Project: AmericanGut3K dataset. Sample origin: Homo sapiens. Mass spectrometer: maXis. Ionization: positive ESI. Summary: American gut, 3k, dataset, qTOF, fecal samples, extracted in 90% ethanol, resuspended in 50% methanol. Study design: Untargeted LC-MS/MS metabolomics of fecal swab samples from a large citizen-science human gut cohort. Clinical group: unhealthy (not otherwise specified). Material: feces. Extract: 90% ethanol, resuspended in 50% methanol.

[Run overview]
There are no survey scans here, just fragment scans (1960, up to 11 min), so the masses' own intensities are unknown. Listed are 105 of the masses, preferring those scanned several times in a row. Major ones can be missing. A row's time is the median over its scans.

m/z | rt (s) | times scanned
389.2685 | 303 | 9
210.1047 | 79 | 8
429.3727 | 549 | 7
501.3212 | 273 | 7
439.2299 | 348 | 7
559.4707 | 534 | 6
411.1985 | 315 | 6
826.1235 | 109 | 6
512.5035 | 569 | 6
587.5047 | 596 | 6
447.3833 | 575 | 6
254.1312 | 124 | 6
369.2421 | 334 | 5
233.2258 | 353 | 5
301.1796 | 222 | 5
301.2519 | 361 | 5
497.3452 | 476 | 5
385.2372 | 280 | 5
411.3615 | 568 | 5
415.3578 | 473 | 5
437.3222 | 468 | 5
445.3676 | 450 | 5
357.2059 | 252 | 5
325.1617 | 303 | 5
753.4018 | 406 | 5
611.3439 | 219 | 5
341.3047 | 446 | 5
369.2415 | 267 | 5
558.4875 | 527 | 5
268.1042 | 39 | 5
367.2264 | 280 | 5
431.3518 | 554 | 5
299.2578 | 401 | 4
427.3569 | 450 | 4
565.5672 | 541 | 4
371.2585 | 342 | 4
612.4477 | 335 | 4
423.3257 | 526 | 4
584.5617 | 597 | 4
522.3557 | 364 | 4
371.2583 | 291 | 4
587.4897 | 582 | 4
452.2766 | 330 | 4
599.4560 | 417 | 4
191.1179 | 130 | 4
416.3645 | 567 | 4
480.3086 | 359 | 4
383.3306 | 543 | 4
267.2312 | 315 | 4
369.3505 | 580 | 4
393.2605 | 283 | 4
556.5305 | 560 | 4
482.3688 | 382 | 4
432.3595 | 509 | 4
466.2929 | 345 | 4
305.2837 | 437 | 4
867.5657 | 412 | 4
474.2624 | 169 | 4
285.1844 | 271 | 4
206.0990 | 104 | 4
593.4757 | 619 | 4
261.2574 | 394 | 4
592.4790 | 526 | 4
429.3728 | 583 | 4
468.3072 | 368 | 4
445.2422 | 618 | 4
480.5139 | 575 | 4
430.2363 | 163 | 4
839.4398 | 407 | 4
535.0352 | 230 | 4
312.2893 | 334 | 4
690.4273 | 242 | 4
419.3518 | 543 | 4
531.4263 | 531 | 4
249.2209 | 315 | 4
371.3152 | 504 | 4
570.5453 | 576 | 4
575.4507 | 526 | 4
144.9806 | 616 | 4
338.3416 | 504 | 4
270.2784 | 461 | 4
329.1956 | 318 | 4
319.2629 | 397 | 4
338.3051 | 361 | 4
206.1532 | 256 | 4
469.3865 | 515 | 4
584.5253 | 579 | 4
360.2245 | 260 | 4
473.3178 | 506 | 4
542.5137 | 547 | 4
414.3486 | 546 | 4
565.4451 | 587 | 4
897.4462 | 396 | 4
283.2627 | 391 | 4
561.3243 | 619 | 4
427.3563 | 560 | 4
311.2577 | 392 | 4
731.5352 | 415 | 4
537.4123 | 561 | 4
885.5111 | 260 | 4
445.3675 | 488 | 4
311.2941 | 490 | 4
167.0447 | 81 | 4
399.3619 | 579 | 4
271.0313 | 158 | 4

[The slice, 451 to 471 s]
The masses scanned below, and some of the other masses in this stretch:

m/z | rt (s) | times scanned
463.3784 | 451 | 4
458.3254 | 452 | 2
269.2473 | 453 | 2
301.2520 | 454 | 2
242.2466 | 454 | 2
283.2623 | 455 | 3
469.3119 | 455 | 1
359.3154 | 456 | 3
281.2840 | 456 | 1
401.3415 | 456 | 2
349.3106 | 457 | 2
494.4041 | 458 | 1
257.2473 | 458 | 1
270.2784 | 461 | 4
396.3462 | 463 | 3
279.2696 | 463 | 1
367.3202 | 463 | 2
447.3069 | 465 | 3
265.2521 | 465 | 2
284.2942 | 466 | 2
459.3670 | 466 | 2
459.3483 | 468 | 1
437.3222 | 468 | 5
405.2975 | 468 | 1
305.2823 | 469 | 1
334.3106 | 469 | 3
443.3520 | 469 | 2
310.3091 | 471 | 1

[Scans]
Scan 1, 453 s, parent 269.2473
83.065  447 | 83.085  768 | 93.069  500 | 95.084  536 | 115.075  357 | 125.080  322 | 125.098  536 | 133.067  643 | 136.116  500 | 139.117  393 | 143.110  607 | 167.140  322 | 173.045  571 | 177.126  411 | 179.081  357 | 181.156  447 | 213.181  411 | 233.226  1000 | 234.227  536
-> Ion C17H33O2+, likely [M+H]+ of C17H32O2; structure open. Much of the strong signal is not assigned to this ion.

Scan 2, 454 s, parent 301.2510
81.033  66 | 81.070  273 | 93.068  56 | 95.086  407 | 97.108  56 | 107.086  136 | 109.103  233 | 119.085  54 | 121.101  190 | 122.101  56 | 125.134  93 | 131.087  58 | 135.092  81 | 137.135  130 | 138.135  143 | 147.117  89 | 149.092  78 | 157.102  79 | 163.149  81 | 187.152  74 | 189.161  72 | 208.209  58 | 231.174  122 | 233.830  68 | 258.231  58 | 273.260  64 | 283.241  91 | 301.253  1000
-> Tentative composition C21H33O+.

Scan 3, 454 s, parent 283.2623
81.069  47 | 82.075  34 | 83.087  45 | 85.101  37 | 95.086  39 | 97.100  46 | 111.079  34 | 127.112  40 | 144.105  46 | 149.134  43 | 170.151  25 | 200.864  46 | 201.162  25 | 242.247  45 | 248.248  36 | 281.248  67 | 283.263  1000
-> Ion C18H35O2+, likely [M+H]+ of C18H34O2; structure open.

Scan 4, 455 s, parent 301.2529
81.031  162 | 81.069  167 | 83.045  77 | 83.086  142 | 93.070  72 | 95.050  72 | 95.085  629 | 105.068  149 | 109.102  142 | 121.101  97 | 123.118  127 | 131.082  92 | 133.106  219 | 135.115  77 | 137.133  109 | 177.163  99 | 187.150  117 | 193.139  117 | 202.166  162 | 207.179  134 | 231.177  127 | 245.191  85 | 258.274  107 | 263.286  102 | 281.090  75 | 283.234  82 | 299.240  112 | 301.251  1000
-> Tentative composition C21H33O+.

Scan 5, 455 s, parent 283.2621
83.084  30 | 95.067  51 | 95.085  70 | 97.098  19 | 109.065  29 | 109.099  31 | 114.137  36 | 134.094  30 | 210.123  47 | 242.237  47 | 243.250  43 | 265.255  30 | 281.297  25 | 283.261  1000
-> The ion is C18H35O2+.

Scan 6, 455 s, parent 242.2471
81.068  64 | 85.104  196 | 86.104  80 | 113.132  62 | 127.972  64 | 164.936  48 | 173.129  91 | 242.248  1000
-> The ion is C15H32NO+. A better scan would help confirm this.

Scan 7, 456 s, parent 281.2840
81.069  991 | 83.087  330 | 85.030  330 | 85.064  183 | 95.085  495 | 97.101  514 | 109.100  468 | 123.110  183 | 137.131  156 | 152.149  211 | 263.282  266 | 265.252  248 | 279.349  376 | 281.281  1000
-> Ion C19H37O+, likely [M+H]+ of C19H36O; structure open. (p = 0.72).
Peaks: m/z 81.069 C6H9+; m/z 85.064 C5H9O+; m/z 95.085 C7H11+; m/z 97.101 C7H13+; m/z 109.100 C8H13+; m/z 265.252 C18H33O+ loss of CH4; m/z 281.281 C19H37O+ (precursor)

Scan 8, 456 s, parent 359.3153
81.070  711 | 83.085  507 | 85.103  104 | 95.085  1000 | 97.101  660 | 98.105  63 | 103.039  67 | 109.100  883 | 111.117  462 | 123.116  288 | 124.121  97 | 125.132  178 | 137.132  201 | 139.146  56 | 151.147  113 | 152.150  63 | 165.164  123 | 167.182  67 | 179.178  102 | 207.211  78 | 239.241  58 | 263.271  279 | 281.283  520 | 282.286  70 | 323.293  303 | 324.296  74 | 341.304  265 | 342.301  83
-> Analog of Avocadene 2-acetate (C=CCCCCCCCCCCCC(O)CC(CO)OC(C)=O); mass difference +30.0470, +C2H6. Likely C21H42O4, observed as [M+H]+. The scaffold is a hypothesis.
Peaks: m/z 81.070 C6H9+; m/z 83.085 C6H11+; m/z 95.085 C7H11+; m/z 97.101 C7H13+; m/z 103.039 C4H7O3+; m/z 109.100 C8H13+; m/z 111.117 C8H15+; m/z 123.116 C9H15+; m/z 125.132 C9H17+; m/z 137.132 C10H17+; m/z 151.147 C11H19+; m/z 165.164 C12H21+; m/z 179.178 C13H23+; m/z 263.271 C19H35+; m/z 281.283 C19H37O+ loss of C2H6O3

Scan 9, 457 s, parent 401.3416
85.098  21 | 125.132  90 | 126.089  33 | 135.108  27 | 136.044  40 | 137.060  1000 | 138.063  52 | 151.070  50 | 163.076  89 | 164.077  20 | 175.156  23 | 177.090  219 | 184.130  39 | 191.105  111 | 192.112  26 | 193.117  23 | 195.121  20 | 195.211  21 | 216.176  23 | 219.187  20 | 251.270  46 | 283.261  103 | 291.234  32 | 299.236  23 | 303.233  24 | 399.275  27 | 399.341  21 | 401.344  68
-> Ion C27H45O2+, likely [M+H]+ of C27H44O2; structure open. (p = 0.72).
Peaks: m/z 125.132 C9H17+; m/z 137.060 C8H9O2+; m/z 163.076 C10H11O2+; m/z 177.090 C11H13O2+; m/z 191.105 C12H15O2+; m/z 283.261 C18H35O2+

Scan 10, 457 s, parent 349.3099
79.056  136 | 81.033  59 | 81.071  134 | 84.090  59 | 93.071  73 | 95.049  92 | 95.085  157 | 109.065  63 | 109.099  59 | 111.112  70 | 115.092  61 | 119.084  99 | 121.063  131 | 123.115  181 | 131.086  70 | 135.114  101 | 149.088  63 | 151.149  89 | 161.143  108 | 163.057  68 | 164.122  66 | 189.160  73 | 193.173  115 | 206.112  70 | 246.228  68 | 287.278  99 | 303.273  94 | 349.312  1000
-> Low-mass fragments fit 131.086 C10H11+, 119.084 C9H11+, 109.065 C7H9O+, 95.085 C7H11+, 95.049 C6H7O+.

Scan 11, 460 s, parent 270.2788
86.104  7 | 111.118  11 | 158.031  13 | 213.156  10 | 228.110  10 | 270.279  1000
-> Tentative composition C17H36NO+.

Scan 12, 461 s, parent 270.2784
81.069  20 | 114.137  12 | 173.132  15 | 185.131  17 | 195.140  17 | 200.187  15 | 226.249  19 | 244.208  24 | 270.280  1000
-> Tentative composition C17H36NO+. A better scan would help confirm this.

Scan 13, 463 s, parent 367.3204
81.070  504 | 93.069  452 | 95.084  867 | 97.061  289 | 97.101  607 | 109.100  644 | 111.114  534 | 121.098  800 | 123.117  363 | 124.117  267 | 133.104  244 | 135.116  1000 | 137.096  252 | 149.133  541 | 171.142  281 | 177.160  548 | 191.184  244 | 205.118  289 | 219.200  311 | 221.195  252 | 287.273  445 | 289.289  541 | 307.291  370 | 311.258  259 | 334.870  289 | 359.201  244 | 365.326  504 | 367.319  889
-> The ion is C23H43O3+.

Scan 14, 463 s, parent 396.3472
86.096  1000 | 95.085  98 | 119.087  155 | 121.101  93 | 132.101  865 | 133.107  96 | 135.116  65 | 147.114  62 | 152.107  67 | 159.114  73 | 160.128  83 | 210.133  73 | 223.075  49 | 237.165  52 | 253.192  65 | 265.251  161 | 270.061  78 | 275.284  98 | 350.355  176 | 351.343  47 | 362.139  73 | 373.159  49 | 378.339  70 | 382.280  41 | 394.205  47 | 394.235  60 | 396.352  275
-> Ion C24H46NO3+, likely [M+H]+ of C24H45NO3; structure open. (p = 0.92).
Peaks: m/z 86.096 C5H12N+; m/z 95.085 C7H11+; m/z 121.101 C9H13+; m/z 132.101 C6H14NO2+; m/z 135.116 C10H15+; m/z 152.107 C9H14NO+; m/z 265.251 C18H33O+

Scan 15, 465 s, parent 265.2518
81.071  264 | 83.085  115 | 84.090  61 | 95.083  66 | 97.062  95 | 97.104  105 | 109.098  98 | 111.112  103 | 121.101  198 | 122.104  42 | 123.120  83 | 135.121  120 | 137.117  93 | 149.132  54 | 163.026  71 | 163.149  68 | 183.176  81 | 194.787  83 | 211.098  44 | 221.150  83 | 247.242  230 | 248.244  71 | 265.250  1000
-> The ion is C18H33O+. A better scan would help confirm this.

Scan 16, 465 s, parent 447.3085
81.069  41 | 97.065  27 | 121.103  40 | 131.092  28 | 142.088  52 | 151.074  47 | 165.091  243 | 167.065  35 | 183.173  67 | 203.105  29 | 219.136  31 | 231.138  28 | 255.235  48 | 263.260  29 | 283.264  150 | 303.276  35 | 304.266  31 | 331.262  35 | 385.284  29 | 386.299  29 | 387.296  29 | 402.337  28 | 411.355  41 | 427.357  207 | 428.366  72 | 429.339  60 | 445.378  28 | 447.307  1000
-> Low-mass fragments fit 165.091 C10H13O2+.

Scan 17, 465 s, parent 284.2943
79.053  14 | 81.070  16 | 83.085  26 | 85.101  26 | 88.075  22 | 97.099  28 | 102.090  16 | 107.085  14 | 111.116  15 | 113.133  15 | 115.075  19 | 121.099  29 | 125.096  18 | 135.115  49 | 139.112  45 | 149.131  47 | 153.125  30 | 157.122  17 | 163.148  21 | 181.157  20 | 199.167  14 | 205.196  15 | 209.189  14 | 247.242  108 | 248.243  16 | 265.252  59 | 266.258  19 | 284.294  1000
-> Ion C18H38NO+, likely [M+H]+ of C18H37NO; structure open.

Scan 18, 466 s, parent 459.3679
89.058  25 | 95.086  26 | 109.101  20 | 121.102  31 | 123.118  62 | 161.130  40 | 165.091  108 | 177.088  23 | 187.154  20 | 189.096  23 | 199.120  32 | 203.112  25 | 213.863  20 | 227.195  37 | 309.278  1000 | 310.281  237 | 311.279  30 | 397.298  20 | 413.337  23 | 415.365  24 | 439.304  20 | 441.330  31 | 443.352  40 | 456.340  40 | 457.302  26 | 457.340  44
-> A weak lead: FA 18:1 ester of tetraethylene glycol, C26H50O6, [M+H]+. A better scan would help confirm this. (p = 0.50).
Peaks: m/z 165.091 C10H13O2+; m/z 309.278 C20H37O2+

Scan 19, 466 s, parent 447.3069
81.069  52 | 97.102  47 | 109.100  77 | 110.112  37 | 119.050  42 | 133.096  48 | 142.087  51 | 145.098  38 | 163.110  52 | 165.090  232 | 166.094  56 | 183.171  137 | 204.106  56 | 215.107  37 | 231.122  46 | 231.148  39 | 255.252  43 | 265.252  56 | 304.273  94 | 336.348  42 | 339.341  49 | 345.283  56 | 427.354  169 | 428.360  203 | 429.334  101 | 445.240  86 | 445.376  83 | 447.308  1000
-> Low-mass fragments fit 133.096 C5H13N2O2+, 109.100 C8H13+, 81.069 C6H9+.

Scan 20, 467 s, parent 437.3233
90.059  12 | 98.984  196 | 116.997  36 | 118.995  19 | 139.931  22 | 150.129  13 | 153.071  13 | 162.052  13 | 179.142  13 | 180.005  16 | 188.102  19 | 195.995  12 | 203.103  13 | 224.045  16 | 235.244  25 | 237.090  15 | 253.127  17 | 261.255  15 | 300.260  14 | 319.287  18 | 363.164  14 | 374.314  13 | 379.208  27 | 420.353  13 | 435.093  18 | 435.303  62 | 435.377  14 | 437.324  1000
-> Tentative composition C24H46NaO5+. Another ion of the same compound would help confirm this. (p = 0.66).
Peaks: m/z 179.142 C12H19O+; m/z 437.324 C24H46NaO5+ (precursor)

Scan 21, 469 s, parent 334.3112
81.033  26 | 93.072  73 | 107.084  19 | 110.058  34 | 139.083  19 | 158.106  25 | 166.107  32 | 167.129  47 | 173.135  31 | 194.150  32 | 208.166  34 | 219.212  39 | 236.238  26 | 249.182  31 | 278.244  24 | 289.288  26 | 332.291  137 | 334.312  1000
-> Losses from the precursor: CH3NO to 289.288. Low-mass fragments fit 81.033 C5H5O+.

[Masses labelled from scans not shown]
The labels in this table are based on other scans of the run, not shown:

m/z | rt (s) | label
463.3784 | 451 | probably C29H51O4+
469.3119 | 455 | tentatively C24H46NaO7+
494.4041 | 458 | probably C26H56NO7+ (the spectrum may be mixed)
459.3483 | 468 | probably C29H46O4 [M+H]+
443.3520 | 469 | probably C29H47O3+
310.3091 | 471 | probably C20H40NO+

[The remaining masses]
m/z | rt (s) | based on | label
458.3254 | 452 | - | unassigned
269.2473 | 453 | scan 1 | probably C17H32O2 [M+H]+ (the spectrum may be mixed)
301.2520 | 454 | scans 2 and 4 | tentatively C21H33O+
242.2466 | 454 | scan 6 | probably C15H32NO+
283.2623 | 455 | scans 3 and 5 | probably C18H34O2 [M+H]+
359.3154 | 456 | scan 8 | probably C21H42O4 [M+H]+
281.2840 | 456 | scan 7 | probably C19H36O [M+H]+
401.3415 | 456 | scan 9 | probably C27H44O2 [M+H]+
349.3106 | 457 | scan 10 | unassigned
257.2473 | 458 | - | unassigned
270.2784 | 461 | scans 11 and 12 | tentatively C17H36NO+
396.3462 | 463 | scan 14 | probably C24H45NO3 [M+H]+
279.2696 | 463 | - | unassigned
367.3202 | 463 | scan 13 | probably C23H43O3+
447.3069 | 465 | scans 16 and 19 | unassigned
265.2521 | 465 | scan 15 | probably C18H33O+
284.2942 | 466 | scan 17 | probably C18H37NO [M+H]+
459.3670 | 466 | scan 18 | tentatively FA 18:1 ester of tetraethylene glycol, C26H50O6 [M+H]+, usually a lab contaminant
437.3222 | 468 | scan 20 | tentatively C24H46NaO5+
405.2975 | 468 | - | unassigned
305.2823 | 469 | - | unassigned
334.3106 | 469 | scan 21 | unassigned